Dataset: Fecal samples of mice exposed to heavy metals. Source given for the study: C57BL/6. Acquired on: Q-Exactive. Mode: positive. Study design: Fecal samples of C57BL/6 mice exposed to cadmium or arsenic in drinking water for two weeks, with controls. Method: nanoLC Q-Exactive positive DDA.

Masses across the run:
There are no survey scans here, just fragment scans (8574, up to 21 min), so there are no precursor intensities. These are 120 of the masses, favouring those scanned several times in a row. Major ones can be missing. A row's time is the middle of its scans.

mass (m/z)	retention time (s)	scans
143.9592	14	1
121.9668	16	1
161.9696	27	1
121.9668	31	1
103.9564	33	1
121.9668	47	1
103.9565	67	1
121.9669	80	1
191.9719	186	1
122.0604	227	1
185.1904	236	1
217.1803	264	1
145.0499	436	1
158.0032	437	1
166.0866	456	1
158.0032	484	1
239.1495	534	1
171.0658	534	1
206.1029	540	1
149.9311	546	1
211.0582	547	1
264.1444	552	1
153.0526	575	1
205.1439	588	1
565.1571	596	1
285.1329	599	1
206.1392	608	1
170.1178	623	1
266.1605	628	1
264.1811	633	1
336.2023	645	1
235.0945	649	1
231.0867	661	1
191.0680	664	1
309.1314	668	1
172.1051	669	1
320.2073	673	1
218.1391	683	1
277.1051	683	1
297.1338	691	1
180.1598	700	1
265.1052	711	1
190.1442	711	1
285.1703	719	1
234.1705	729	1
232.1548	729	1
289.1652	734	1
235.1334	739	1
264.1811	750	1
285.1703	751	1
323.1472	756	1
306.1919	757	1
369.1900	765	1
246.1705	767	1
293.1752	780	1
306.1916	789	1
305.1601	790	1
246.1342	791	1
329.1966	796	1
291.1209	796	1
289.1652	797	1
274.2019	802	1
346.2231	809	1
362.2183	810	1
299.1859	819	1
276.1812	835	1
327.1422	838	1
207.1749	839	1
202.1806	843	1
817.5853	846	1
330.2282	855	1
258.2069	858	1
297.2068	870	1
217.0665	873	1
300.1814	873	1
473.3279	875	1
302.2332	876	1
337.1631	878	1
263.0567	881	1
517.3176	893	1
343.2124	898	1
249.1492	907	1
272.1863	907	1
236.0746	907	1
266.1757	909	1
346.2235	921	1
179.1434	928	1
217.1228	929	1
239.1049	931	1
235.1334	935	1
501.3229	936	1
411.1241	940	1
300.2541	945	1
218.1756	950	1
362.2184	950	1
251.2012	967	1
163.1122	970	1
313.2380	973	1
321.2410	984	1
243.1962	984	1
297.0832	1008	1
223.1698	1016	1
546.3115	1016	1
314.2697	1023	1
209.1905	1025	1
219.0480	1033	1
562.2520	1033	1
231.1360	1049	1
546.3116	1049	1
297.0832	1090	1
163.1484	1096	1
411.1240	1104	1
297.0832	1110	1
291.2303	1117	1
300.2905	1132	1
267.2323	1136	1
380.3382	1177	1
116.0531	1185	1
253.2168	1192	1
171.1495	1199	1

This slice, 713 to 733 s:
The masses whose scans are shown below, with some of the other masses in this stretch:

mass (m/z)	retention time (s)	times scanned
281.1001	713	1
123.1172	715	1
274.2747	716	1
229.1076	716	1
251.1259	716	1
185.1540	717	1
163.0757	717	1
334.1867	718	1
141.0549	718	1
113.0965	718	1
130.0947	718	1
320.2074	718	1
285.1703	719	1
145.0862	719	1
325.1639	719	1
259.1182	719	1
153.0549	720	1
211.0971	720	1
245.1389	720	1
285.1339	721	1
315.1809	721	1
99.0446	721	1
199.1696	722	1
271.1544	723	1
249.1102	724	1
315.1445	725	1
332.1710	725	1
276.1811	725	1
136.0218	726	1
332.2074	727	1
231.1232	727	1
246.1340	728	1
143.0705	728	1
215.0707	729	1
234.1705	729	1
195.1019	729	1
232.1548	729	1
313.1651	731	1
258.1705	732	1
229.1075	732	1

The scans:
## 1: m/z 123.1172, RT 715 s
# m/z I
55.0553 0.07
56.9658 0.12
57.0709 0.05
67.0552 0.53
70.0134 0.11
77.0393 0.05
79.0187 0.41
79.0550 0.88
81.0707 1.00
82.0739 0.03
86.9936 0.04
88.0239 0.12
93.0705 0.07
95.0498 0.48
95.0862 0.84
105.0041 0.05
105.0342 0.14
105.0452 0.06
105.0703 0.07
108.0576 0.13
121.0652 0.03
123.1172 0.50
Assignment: The ion is C9H15+. This scan alone may not settle the call. Confidence 0.98.
Fragment ions: 123.1172 = C9H15+ (precursor); 95.0862 = C7H11+ (C2H4 lost); 93.0705 = C7H9+ (C2H6 lost); 81.0707 = C6H9+ (C3H6 lost); 79.0550 = C6H7+ (C3H8 lost); 67.0552 = C5H7+ (C4H8 lost); 57.0709 = C4H9+ (C5H6 lost); 55.0553 = C4H7+ (C5H8 lost)

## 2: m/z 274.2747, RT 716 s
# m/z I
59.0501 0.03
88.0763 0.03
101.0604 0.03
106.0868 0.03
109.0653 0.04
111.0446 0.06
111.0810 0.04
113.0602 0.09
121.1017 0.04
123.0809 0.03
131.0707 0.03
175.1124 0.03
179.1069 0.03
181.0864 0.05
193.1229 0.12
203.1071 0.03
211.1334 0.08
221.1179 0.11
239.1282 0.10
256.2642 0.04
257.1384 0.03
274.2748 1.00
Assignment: Best ion formula, uncertain: C16H36NO2+.

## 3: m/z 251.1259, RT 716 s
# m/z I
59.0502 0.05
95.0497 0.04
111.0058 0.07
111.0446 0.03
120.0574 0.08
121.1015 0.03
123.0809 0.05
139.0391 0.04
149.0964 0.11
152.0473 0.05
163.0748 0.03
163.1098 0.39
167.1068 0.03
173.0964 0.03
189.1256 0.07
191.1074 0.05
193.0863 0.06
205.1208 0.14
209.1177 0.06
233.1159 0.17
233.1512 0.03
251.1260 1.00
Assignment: Ion C12H20NaO4+, likely [M+Na]+ of C12H20O4; structure open. Confidence 0.76.
Fragment ions: 251.1260 = C12H20NaO4+ (precursor); 233.1159 = C12H18NaO3+ (H2O lost); 209.1177 = C12H17O3+; 205.1208 = C11H18NaO2+ (CH2O2 lost); 191.1074 = C12H15O2+; 189.1256 = C11H18NaO+ (CH2O3 lost); 173.0964 = C12H13O+; 167.1068 = C10H15O2+ (C2H5NaO2 lost); 163.1098 = C9H16NaO+ (C3H4O3 lost); 163.0748 = C8H12NaO2+ (C4H8O2 lost); 149.0964 = C10H13O+; 139.0391 = C7H7O3+; 123.0809 = C8H11O+ (C4H9NaO3 lost); 121.1015 = C9H13+ (C3H7NaO4 lost); 120.0574 = C8H8O+•; 111.0446 = C6H7O2+ (C6H13NaO2 lost); 111.0058 = C3H4NaO3+ (C9H16O lost); 95.0497 = C6H7O+ (C6H13NaO3 lost); 59.0502 = C3H7O+ (C9H13NaO3 lost)

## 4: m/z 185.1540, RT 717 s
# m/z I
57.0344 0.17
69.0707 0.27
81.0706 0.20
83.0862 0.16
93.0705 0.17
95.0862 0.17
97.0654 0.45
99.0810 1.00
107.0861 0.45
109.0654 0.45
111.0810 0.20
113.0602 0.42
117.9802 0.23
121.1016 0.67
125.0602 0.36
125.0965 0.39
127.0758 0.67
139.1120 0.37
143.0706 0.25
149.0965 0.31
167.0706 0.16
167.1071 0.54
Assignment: [M+H]+ of C11H20O2; a weak lead is delta-Undecalactone, CCCCCCC1CCCC(=O)O1 or something close to it. Confidence 0.58.
Fragment ions: 139.1120 = C9H15O+ (C2H6O lost); 127.0758 = C7H11O2+ (C4H10 lost); 125.0965 = C8H13O+ (C3H8O lost); 121.1016 = C9H13+; 113.0602 = C6H9O2+ (C5H12 lost); 111.0810 = C7H11O+ (C4H10O lost); 107.0861 = C8H11+; 99.0810 = C6H11O+ (C5H10O lost); 97.0654 = C6H9O+ (C5H12O lost); 95.0862 = C7H11+ (C4H10O2 lost); 93.0705 = C7H9+; 83.0862 = C6H11+ (C5H10O2 lost); 81.0706 = C6H9+ (C5H12O2 lost); 69.0707 = C5H9+ (C6H12O2 lost); 57.0344 = C3H5O+ (C8H16O lost)
Ranked candidates for C11H20O2 [M+H]+: delta-Undecalactone, CCCCCCC1CCCC(=O)O1 (0.24); CCCCCCC1(C)CCC(=O)O1 (0.04); other (0.72)

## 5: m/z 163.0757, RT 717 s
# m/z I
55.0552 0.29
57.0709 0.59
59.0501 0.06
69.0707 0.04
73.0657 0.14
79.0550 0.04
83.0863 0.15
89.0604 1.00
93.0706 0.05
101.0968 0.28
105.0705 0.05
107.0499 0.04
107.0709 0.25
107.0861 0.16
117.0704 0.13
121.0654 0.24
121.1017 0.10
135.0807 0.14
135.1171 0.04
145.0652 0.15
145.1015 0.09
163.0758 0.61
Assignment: The ion is C10H11O2+.

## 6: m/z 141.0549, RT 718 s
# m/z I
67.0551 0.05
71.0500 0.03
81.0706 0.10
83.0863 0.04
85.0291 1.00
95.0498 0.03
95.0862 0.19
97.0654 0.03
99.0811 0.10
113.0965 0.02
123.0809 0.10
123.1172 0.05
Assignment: Ion C7H9O3+, likely [M+H]+ of C7H8O3; structure open. Confidence 0.78.
Fragment ions: 85.0291 = C4H5O2+ (C3H4O lost); 67.0551 = C5H7+ (C2H2O3 lost)

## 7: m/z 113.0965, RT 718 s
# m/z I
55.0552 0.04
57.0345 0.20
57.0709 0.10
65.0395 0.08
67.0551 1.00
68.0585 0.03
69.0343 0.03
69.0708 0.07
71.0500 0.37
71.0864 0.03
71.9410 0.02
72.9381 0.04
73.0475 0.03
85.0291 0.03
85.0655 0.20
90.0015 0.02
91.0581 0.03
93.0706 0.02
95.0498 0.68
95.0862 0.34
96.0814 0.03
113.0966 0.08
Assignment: Ion C7H13O+, likely [M+H]+ of C7H12O; structure open. Confidence 0.78.
Fragment ions: 113.0966 = C7H13O+ (precursor); 95.0862 = C7H11+ (H2O lost); 85.0655 = C5H9O+ (C2H4 lost); 71.0500 = C4H7O+ (C3H6 lost); 69.0708 = C5H9+ (C2H4O lost); 67.0551 = C5H7+ (C2H6O lost); 65.0395 = C5H5+; 57.0709 = C4H9+ (C3H4O lost); 57.0345 = C3H5O+ (C4H8 lost)
Ranked candidates for C7H12O [M+H]+: 4-Heptenal, CCC=CCCC=O (0.08); 1-Hepten-3-one, C=CC(=O)CCCC (0.04); 3-ethylpenta-1,4-dien-3-ol, C=CC(O)(C=C)CC (0.04); 1,6-Heptadien-4-ol, C=CCC(O)CC=C (0.03); other (0.81)

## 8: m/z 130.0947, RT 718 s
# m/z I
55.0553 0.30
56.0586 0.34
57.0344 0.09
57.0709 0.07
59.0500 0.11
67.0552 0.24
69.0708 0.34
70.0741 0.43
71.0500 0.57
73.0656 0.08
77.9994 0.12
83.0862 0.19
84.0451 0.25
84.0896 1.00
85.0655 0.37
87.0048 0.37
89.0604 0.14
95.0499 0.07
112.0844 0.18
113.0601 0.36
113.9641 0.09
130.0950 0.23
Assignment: The ion is C7H13O2+. What was isolated is the M+1 isotope of that ion.

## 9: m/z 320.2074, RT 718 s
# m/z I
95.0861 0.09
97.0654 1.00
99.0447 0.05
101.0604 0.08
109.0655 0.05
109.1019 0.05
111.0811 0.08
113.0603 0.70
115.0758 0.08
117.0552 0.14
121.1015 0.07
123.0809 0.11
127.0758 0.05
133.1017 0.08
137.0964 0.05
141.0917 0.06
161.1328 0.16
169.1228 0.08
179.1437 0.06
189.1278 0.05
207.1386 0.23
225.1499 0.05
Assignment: Ion C15H30NO6+, likely [M+NH4]+ of C15H26O6; structure open. Confidence 0.95.
Fragment ions: 225.1499 = C13H21O3+; 207.1386 = C13H19O2+; 189.1278 = C13H17O+; 179.1437 = C12H19O+; 169.1228 = C10H17O2+ (C5H13NO4 lost); 161.1328 = C12H17+; 141.0917 = C8H13O2+ (C7H17NO4 lost); 137.0964 = C9H13O+; 133.1017 = C10H13+; 127.0758 = C7H11O2+ (C8H19NO4 lost); 123.0809 = C8H11O+; 121.1015 = C9H13+; 117.0552 = C5H9O3+; 115.0758 = C6H11O2+; 113.0603 = C6H9O2+; 111.0811 = C7H11O+; 109.1019 = C8H13+; 109.0655 = C7H9O+; 101.0604 = C5H9O2+; 99.0447 = C5H7O2+; 97.0654 = C6H9O+; 95.0861 = C7H11+

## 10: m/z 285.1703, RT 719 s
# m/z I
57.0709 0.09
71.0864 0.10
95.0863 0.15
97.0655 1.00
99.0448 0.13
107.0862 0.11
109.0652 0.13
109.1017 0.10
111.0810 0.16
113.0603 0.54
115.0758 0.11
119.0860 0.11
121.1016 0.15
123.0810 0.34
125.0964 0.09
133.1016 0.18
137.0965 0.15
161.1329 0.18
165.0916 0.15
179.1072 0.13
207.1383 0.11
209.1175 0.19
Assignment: Appears at about the same time as scan 9, and together they fit one molecule, C15H26O6, as [M+NH4]+ there and [M+H-H2O]+ here. That would make the ion C15H25O5+.
Fragment ions: 209.1175 = C12H17O3+ (C3H8O2 lost); 207.1383 = C13H19O2+ (C2H6O3 lost); 179.1072 = C11H15O2+ (C4H10O3 lost); 165.0916 = C10H13O2+ (C5H12O3 lost); 161.1329 = C12H17+ (C3H8O5 lost); 137.0965 = C9H13O+ (C6H12O4 lost); 133.1016 = C10H13+ (C5H12O5 lost); 125.0964 = C8H13O+ (C7H12O4 lost); 123.0810 = C8H11O+ (C7H14O4 lost); 121.1016 = C9H13+ (C6H12O5 lost); 119.0860 = C9H11+ (C6H14O5 lost); 115.0758 = C6H11O2+ (C9H14O3 lost); 113.0603 = C6H9O2+ (C9H16O3 lost); 111.0810 = C7H11O+ (C8H14O4 lost); 109.1017 = C8H13+ (C7H12O5 lost); 109.0652 = C7H9O+ (C8H16O4 lost); 107.0862 = C8H11+ (C7H14O5 lost); 99.0448 = C5H7O2+ (C10H18O3 lost); 97.0655 = C6H9O+ (C9H16O4 lost); 95.0863 = C7H11+ (C8H14O5 lost); 71.0864 = C5H11+; 57.0709 = C4H9+

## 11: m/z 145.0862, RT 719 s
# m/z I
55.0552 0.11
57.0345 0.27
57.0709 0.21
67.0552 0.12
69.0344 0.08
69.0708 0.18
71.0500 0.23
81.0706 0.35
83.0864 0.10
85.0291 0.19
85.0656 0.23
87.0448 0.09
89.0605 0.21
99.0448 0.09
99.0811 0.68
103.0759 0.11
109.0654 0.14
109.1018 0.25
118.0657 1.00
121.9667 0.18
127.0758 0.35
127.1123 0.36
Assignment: Ion C7H13O3+, likely [M+H]+ of C7H12O3; structure open. Confidence 0.97.
Fragment ions: 127.0758 = C7H11O2+ (H2O lost); 109.0654 = C7H9O+ (2 H2O lost); 103.0759 = C5H11O2+ (C2H2O lost); 99.0811 = C6H11O+ (CH2O2 lost); 99.0448 = C5H7O2+ (C2H6O lost); 89.0605 = C4H9O2+ (C3H4O lost); 87.0448 = C4H7O2+ (C3H6O lost); 85.0656 = C5H9O+ (C2H4O2 lost); 85.0291 = C4H5O2+ (C3H8O lost); 83.0864 = C6H11+ (CH2O3 lost); 81.0706 = C6H9+ (CH2O2 + H2O lost); 71.0500 = C4H7O+ (C3H6O2 lost); 69.0708 = C5H9+ (C2H4O3 lost); 69.0344 = C4H5O+ (C3H8O2 lost); 67.0552 = C5H7+ (C2H6O3 lost); 57.0709 = C4H9+ (C3H4O3 lost); 57.0345 = C3H5O+ (C4H8O2 lost); 55.0552 = C4H7+ (C3H6O3 lost)

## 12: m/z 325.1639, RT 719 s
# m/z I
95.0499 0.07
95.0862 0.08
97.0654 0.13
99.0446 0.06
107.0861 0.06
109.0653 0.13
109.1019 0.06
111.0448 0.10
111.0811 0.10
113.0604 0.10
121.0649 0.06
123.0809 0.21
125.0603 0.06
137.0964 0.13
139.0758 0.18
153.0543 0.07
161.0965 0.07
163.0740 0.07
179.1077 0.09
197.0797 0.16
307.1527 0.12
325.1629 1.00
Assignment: Best ion formula, uncertain: C15H26NaO6+. Another ion of the same compound would help confirm this. Confidence 0.73.
Fragment ions: 325.1629 = C15H26NaO6+ (precursor); 307.1527 = C15H24NaO5+ (H2O lost); 197.0797 = C8H14NaO4+ (C7H12O2 lost); 179.1077 = C11H15O2+; 163.0740 = C8H12NaO2+ (C7H14O4 lost); 161.0965 = C11H13O+; 139.0758 = C8H11O2+ (C7H15NaO4 lost); 137.0964 = C9H13O+ (C6H13NaO5 lost); 125.0603 = C7H9O2+; 123.0809 = C8H11O+; 121.0649 = C8H9O+; 113.0604 = C6H9O2+; 111.0811 = C7H11O+; 111.0448 = C6H7O2+; 109.1019 = C8H13+; 109.0653 = C7H9O+; 107.0861 = C8H11+; 99.0446 = C5H7O2+; 97.0654 = C6H9O+; 95.0862 = C7H11+; 95.0499 = C6H7O+

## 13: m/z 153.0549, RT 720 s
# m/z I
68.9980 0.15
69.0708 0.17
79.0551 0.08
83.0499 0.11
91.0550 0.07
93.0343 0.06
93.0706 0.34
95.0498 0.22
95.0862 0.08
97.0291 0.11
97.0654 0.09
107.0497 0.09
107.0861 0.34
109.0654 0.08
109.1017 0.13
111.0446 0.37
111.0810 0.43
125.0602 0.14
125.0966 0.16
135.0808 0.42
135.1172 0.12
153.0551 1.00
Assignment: The ion is C8H9O3+. Confidence 1.00.
Fragment ions: 153.0551 = C8H9O3+ (precursor); 125.0602 = C7H9O2+ (CO lost); 111.0446 = C6H7O2+ (C2H2O lost); 109.0654 = C7H9O+ (CO2 lost); 107.0497 = C7H7O+ (CH2O2 lost); 97.0654 = C6H9O+ (C2O2 lost); 97.0291 = C5H5O2+ (C3H4O lost); 95.0498 = C6H7O+ (C2H2O2 lost); 93.0343 = C6H5O+ (C2H4O2 lost); 91.0550 = C7H7+ (CH2O3 lost); 83.0499 = C5H7O+ (C3H2O2 lost); 79.0551 = C6H7+ (C2H2O3 lost); 69.0708 = C5H9+ (C3O3 lost); 68.9980 = C3HO2+ (C5H8O lost)

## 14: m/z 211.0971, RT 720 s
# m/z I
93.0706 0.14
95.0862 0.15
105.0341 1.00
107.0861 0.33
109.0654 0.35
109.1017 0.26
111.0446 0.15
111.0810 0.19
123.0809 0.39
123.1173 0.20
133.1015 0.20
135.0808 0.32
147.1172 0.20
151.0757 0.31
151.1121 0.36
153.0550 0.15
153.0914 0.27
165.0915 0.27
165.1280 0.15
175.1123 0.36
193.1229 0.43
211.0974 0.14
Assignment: Ion C11H15O4+, likely [M+H]+ of C11H14O4; structure open. Confidence 0.86.
Fragment ions: 211.0974 = C11H15O4+ (precursor); 165.0915 = C10H13O2+ (CH2O2 lost); 153.0914 = C9H13O2+ (C2H2O2 lost); 153.0550 = C8H9O3+ (C3H6O lost); 151.0757 = C9H11O2+ (C2H4O2 lost); 135.0808 = C9H11O+ (C2H4O3 lost); 133.1015 = C10H13+ (CH2O4 lost); 123.1173 = C9H15+ (C2O4 lost); 123.0809 = C8H11O+ (C3H4O3 lost); 111.0810 = C7H11O+ (C4H4O3 lost); 111.0446 = C6H7O2+ (C5H8O2 lost); 109.1017 = C8H13+ (C3H2O4 lost); 109.0654 = C7H9O+ (C4H6O3 lost); 107.0861 = C8H11+ (C3H4O4 lost); 105.0341 = C7H5O+ (C4H10O3 lost); 95.0862 = C7H11+ (C4H4O4 lost); 93.0706 = C7H9+ (C4H6O4 lost)

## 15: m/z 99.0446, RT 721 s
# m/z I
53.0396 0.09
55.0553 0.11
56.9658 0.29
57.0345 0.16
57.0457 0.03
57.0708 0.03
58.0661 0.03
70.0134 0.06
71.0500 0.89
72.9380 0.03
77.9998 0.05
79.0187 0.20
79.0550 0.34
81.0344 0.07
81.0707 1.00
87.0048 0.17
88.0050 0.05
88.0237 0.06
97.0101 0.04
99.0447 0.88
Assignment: Best ion formula, uncertain: C5H7O2+.

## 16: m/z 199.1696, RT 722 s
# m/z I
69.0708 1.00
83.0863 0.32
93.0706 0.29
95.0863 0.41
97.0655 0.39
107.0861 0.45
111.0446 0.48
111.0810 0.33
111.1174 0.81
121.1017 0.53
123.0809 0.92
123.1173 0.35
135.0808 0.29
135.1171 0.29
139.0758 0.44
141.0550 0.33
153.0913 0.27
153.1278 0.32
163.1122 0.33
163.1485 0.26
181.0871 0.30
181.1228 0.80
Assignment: [M+H]+ of C12H22O2; a weak lead is 5-Dodecanolide, CCCCCCCC1CCCC(=O)O1 or something close to it. Confidence 0.57.
Fragment ions: 163.1485 = C12H19+ (2 H2O lost); 153.1278 = C10H17O+ (C2H6O lost); 135.1171 = C10H15+; 123.1173 = C9H15+ (C3H8O2 lost); 121.1017 = C9H13+; 111.1174 = C8H15+ (C4H8O2 lost); 111.0810 = C7H11O+ (C5H12O lost); 107.0861 = C8H11+; 97.0655 = C6H9O+ (C6H14O lost); 95.0863 = C7H11+ (C5H12O2 lost); 93.0706 = C7H9+; 83.0863 = C6H11+ (C6H12O2 lost); 69.0708 = C5H9+ (C7H14O2 lost)

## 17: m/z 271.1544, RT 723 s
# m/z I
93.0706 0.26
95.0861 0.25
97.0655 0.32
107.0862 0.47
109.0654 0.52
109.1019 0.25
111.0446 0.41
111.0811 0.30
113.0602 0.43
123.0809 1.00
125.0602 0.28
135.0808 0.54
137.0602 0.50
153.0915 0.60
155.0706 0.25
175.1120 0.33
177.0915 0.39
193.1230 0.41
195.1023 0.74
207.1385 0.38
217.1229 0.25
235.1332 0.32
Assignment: Ion C14H23O5+, likely [M+H]+ of C14H22O5; structure open. Confidence 0.78.
Fragment ions: 235.1332 = C14H19O3+ (2 H2O lost); 217.1229 = C14H17O2+ (3 H2O lost); 207.1385 = C13H19O2+ (CH2O2 + H2O lost); 195.1023 = C11H15O3+ (C3H8O2 lost); 193.1230 = C12H17O2+ (C2H6O3 lost); 177.0915 = C11H13O2+; 175.1120 = C12H15O+; 155.0706 = C8H11O3+ (C6H12O2 lost); 153.0915 = C9H13O2+ (C5H10O3 lost); 137.0602 = C8H9O2+ (C6H14O3 lost); 135.0808 = C9H11O+ (C5H12O4 lost); 125.0602 = C7H9O2+ (C7H14O3 lost); 123.0809 = C8H11O+ (C6H12O4 lost); 113.0602 = C6H9O2+ (C8H14O3 lost); 111.0811 = C7H11O+ (C7H12O4 lost); 111.0446 = C6H7O2+ (C8H16O3 lost); 109.1019 = C8H13+ (C6H10O5 lost); 109.0654 = C7H9O+ (C7H14O4 lost); 107.0862 = C8H11+ (C6H12O5 lost); 97.0655 = C6H9O+ (C8H14O4 lost); 95.0861 = C7H11+ (C7H12O5 lost); 93.0706 = C7H9+ (C7H14O5 lost)

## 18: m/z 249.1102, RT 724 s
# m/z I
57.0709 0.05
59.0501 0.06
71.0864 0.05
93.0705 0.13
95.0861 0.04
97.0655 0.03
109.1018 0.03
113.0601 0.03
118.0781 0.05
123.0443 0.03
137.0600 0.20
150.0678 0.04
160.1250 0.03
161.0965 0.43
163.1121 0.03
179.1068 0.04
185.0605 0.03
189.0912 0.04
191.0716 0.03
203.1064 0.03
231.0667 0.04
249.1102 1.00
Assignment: Ion C12H18NaO4+, likely [M+Na]+ of C12H18O4; structure open. Confidence 0.93.
Fragment ions: 249.1102 = C12H18NaO4+ (precursor); 203.1064 = C11H16NaO2+ (CH2O2 lost); 189.0912 = C12H13O2+; 179.1068 = C11H15O2+ (CH3NaO2 lost); 163.1121 = C11H15O+ (CH3NaO3 lost); 161.0965 = C11H13O+; 137.0600 = C8H9O2+ (C4H9NaO2 lost); 123.0443 = C7H7O2+ (C5H11NaO2 lost); 118.0781 = C9H10+•; 113.0601 = C6H9O2+ (C6H9NaO2 lost); 109.1018 = C8H13+ (C4H5NaO4 lost); 97.0655 = C6H9O+ (C6H9NaO3 lost); 95.0861 = C7H11+ (C5H7NaO4 lost); 93.0705 = C7H9+ (C5H9NaO4 lost); 71.0864 = C5H11+ (C7H7NaO4 lost); 59.0501 = C3H7O+ (C9H11NaO3 lost); 57.0709 = C4H9+ (C8H9NaO4 lost)

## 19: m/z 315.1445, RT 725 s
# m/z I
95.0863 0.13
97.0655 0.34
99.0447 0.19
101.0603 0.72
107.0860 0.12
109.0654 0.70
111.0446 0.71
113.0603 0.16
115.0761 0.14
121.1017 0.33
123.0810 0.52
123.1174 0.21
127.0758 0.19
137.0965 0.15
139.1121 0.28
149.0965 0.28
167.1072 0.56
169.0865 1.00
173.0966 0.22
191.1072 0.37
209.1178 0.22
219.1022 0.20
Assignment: Ion C15H23O7+, likely [M+H]+ of C15H22O7; structure open. Confidence 0.82.
Fragment ions: 219.1022 = C13H15O3+; 209.1178 = C12H17O3+ (C3H6O4 lost); 191.1072 = C12H15O2+ (C3H8O5 lost); 173.0966 = C12H13O+; 169.0865 = C9H13O3+ (C6H10O4 lost); 167.1072 = C10H15O2+ (C5H8O5 lost); 149.0965 = C10H13O+ (C5H10O6 lost); 139.1121 = C9H15O+ (C6H8O6 lost); 137.0965 = C9H13O+ (C6H10O6 lost); 127.0758 = C7H11O2+ (C8H12O5 lost); 123.1174 = C9H15+ (C6H8O7 lost); 123.0810 = C8H11O+ (C7H12O6 lost); 121.1017 = C9H13+ (C6H10O7 lost); 115.0761 = C6H11O2+; 113.0603 = C6H9O2+; 111.0446 = C6H7O2+; 109.0654 = C7H9O+; 107.0860 = C8H11+; 101.0603 = C5H9O2+; 99.0447 = C5H7O2+; 97.0655 = C6H9O+; 95.0863 = C7H11+

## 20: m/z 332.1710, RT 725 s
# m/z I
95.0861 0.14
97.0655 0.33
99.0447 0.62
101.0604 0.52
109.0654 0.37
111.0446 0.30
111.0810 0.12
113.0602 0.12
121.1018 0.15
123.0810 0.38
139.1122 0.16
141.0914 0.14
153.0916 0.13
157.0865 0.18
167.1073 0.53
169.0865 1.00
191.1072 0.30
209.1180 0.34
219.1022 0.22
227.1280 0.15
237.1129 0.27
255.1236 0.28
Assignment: Comes out with scan 19, and together they fit one molecule, C15H22O7, as [M+H]+ there and [M+NH4]+ here. So this ion is probably C15H26NO7+.
Fragment ions: 255.1236 = C13H19O5+ (C2H7NO2 lost); 237.1129 = C13H17O4+; 219.1022 = C13H15O3+; 209.1180 = C12H17O3+ (C3H9NO4 lost); 191.1072 = C12H15O2+; 169.0865 = C9H13O3+ (C6H13NO4 lost); 167.1073 = C10H15O2+ (C5H11NO5 lost); 157.0865 = C8H13O3+ (C7H13NO4 lost); 153.0916 = C9H13O2+ (C6H13NO5 lost); 141.0914 = C8H13O2+ (C7H13NO5 lost); 139.1122 = C9H15O+ (C6H11NO6 lost); 123.0810 = C8H11O+; 121.1018 = C9H13+; 113.0602 = C6H9O2+; 111.0810 = C7H11O+; 111.0446 = C6H7O2+; 109.0654 = C7H9O+; 101.0604 = C5H9O2+; 99.0447 = C5H7O2+; 97.0655 = C6H9O+; 95.0861 = C7H11+

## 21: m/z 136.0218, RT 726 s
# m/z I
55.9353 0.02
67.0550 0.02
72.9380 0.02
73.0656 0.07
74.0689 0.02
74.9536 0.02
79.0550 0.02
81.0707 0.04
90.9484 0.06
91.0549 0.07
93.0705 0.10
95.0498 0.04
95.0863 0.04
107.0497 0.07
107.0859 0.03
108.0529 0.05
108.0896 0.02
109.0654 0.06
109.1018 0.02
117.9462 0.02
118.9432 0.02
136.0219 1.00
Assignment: Best ion formula, uncertain: C7H6NS+. The call may need more than this one scan.

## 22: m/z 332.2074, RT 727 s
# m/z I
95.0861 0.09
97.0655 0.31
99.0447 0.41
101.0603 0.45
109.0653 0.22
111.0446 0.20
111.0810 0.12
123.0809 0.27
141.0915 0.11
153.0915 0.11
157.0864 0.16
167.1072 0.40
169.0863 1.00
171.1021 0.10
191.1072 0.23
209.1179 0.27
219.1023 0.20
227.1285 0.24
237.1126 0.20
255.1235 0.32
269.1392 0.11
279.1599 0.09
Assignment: Ion C16H30NO6+, likely [M+NH4]+ of C16H26O6; structure open. This scan alone may not settle the call. Confidence 0.79.
Fragment ions: 279.1599 = C16H23O4+ (2 H2O + NH3 lost); 269.1392 = C14H21O5+; 255.1235 = C13H19O5+; 237.1126 = C13H17O4+; 227.1285 = C12H19O4+ (C4H11NO2 lost); 219.1023 = C13H15O3+; 171.1021 = C9H15O3+ (C7H15NO3 lost); 169.0863 = C9H13O3+ (C7H17NO3 lost); 167.1072 = C10H15O2+ (C6H15NO4 lost); 157.0864 = C8H13O3+ (C8H17NO3 lost); 153.0915 = C9H13O2+ (C7H17NO4 lost); 141.0915 = C8H13O2+ (C8H17NO4 lost); 123.0809 = C8H11O+; 111.0810 = C7H11O+; 111.0446 = C6H7O2+; 109.0653 = C7H9O+; 101.0603 = C5H9O2+; 99.0447 = C5H7O2+; 97.0655 = C6H9O+; 95.0861 = C7H11+

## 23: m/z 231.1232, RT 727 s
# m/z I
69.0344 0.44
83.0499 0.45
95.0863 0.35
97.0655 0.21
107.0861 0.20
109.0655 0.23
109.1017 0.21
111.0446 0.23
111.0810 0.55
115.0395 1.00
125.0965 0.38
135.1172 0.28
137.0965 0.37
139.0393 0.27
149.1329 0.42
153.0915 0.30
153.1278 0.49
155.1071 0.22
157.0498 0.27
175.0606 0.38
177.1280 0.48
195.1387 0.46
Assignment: Best ion formula, uncertain: C11H19O5+. This scan alone may not settle the call. Confidence 0.76.
Fragment ions: 175.0606 = C7H11O5+ (C4H8 lost); 157.0498 = C7H9O4+ (C4H10O lost); 155.1071 = C9H15O2+ (C2H4O3 lost); 153.1278 = C10H17O+ (CH2O4 lost); 153.0915 = C9H13O2+ (C2H6O3 lost); 137.0965 = C9H13O+ (C2H6O4 lost); 135.1172 = C10H15+ (CH4O5 lost); 125.0965 = C8H13O+ (C3H6O4 lost); 115.0395 = C5H7O3+ (C6H12O2 lost); 111.0810 = C7H11O+ (C4H8O4 lost); 111.0446 = C6H7O2+ (C5H12O3 lost); 109.1017 = C8H13+ (C3H6O5 lost); 109.0655 = C7H9O+ (C4H10O4 lost); 107.0861 = C8H11+ (C3H8O5 lost); 97.0655 = C6H9O+ (C5H10O4 lost); 95.0863 = C7H11+ (C4H8O5 lost); 83.0499 = C5H7O+ (C6H12O4 lost); 69.0344 = C4H5O+ (C7H14O4 lost)

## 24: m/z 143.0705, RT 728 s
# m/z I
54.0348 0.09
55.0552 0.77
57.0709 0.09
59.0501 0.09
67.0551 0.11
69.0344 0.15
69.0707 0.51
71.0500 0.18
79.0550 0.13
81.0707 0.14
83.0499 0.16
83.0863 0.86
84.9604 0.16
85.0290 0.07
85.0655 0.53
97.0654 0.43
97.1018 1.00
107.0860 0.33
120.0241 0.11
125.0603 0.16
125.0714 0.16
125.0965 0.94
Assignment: Ion C7H11O3+, likely [M+H]+ of C7H10O3; structure open. Confidence 0.75.
Fragment ions: 125.0603 = C7H9O2+ (H2O lost); 97.0654 = C6H9O+ (CH2O2 lost); 85.0655 = C5H9O+ (C2H2O2 lost); 85.0290 = C4H5O2+ (C3H6O lost); 83.0499 = C5H7O+ (C2H4O2 lost); 81.0707 = C6H9+ (CH2O3 lost); 79.0550 = C6H7+ (CH2O2 + H2O lost); 71.0500 = C4H7O+ (C3H4O2 lost); 69.0707 = C5H9+ (C2H2O3 lost); 69.0344 = C4H5O+ (C3H6O2 lost); 67.0551 = C5H7+ (C2H4O3 lost); 59.0501 = C3H7O+ (C4H4O2 lost); 57.0709 = C4H9+ (C3H2O3 lost); 55.0552 = C4H7+ (C3H4O3 lost)

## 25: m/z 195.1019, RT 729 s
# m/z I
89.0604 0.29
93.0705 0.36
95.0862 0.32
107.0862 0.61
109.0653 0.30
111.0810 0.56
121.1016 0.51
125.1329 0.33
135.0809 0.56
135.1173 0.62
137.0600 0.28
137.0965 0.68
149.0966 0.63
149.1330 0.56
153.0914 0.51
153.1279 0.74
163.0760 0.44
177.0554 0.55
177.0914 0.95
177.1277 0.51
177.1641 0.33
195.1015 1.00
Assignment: Ion C11H15O3+, likely [M+H]+ of C11H14O3; structure open. Confidence 0.84.
Fragment ions: 195.1015 = C11H15O3+ (precursor); 177.0914 = C11H13O2+ (H2O lost); 163.0760 = C10H11O2+ (CH4O lost); 153.0914 = C9H13O2+ (C2H2O lost); 149.0966 = C10H13O+ (CH2O2 lost); 137.0965 = C9H13O+ (C2H2O2 lost); 137.0600 = C8H9O2+ (C3H6O lost); 135.0809 = C9H11O+ (C2H4O2 lost); 121.1016 = C9H13+ (C2H2O3 lost); 111.0810 = C7H11O+ (C4H4O2 lost); 109.0653 = C7H9O+ (C4H6O2 lost); 107.0862 = C8H11+ (C3H4O3 lost); 95.0862 = C7H11+ (C4H4O3 lost); 93.0705 = C7H9+ (C4H6O3 lost)

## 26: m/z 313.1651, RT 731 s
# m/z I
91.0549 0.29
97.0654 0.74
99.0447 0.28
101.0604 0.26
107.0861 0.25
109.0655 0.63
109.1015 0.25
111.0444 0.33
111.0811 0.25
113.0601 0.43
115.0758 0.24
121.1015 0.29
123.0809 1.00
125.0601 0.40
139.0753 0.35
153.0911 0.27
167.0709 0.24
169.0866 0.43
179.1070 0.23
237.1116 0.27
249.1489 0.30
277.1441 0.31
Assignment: Best ion formula, uncertain: C16H25O6+. Another ion of the same compound would help confirm this. Confidence 0.58.
Fragment ions: 277.1441 = C16H21O4+ (2 H2O lost); 249.1489 = C15H21O3+ (CH2O2 + H2O lost); 179.1070 = C11H15O2+ (C5H10O4 lost); 169.0866 = C9H13O3+ (C7H12O3 lost); 167.0709 = C9H11O3+ (C7H14O3 lost); 153.0911 = C9H13O2+ (C7H12O4 lost); 139.0753 = C8H11O2+ (C8H14O4 lost); 125.0601 = C7H9O2+ (C9H16O4 lost); 123.0809 = C8H11O+ (C8H14O5 lost); 121.1015 = C9H13+ (C7H12O6 lost); 115.0758 = C6H11O2+ (C10H14O4 lost); 113.0601 = C6H9O2+; 111.0811 = C7H11O+; 111.0444 = C6H7O2+; 109.1015 = C8H13+; 109.0655 = C7H9O+; 107.0861 = C8H11+; 101.0604 = C5H9O2+; 99.0447 = C5H7O2+; 97.0654 = C6H9O+; 91.0549 = C7H7+

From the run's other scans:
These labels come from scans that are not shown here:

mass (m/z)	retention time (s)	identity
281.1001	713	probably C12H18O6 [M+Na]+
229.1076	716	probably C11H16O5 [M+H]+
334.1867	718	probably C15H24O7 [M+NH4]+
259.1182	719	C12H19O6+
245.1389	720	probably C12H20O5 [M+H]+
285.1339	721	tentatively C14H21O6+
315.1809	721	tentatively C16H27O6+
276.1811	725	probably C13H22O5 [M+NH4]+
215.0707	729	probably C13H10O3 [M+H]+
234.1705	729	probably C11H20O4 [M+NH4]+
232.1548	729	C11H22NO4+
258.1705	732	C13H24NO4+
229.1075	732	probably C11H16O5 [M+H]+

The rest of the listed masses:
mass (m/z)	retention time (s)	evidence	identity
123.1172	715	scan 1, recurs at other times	probably C9H15+ (perhaps background, or a peak's tail)
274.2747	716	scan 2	tentatively C16H36NO2+
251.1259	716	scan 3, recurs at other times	probably C12H20O4 [M+Na]+ (perhaps background, or a peak's tail)
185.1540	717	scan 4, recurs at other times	tentatively delta-Undecalactone or an isomer, C11H20O2 [M+H]+ (perhaps background, or a peak's tail)
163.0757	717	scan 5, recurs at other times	probably C10H11O2+ (perhaps background, or a peak's tail)
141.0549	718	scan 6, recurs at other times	probably C7H8O3 [M+H]+ (perhaps background, or a peak's tail)
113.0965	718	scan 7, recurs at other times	probably C7H12O [M+H]+ (perhaps background, or a peak's tail)
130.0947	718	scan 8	perhaps an isotope peak of C7H13O2+
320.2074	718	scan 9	probably C15H26O6 [M+NH4]+
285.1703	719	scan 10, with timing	probably [M+H-H2O]+ of the molecule that gives 320.2074 (C15H26O6)
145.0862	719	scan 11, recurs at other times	probably C7H12O3 [M+H]+ (perhaps background, or a peak's tail)
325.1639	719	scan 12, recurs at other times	tentatively C15H26NaO6+ (perhaps background, or a peak's tail)
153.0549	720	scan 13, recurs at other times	C8H9O3+ (perhaps background, or a peak's tail)
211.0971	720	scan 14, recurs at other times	probably C11H14O4 [M+H]+ (perhaps background, or a peak's tail)
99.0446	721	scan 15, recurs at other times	tentatively C5H7O2+ (perhaps background, or a peak's tail)
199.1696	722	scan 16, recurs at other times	tentatively 5-Dodecanolide or an isomer, C12H22O2 [M+H]+ (perhaps background, or a peak's tail)
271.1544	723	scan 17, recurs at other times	probably C14H22O5 [M+H]+ (perhaps background, or a peak's tail)
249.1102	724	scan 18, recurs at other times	probably C12H18O4 [M+Na]+ (perhaps background, or a peak's tail)
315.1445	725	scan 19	probably C15H22O7 [M+H]+
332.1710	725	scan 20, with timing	probably [M+NH4]+ of the molecule that gives 315.1445 (C15H22O7)
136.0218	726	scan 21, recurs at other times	tentatively C7H6NS+ (perhaps background, or a peak's tail)
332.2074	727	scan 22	probably C16H26O6 [M+NH4]+
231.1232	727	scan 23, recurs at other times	tentatively C11H19O5+ (perhaps background, or a peak's tail)
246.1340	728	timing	probably [M+NH4]+ of the molecule that gives 229.1075 (C11H16O5)
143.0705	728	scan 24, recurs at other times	probably C7H10O3 [M+H]+ (perhaps background, or a peak's tail)
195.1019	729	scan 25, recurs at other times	probably C11H14O3 [M+H]+ (perhaps background, or a peak's tail)
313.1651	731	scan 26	tentatively C16H25O6+

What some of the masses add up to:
- At 718 s, 2 masses probably come from one molecule, C15H26O6: 320.2074 [M+NH4]+ and 285.1703 [M+H-H2O]+.
- At 725 s, 2 masses probably come from one molecule, C15H22O7: 315.1445 [M+H]+ and 332.1710 [M+NH4]+.
- At 732 s, 2 masses probably come from one molecule, C11H16O5: 229.1075 [M+H]+ and 246.1340 [M+NH4]+.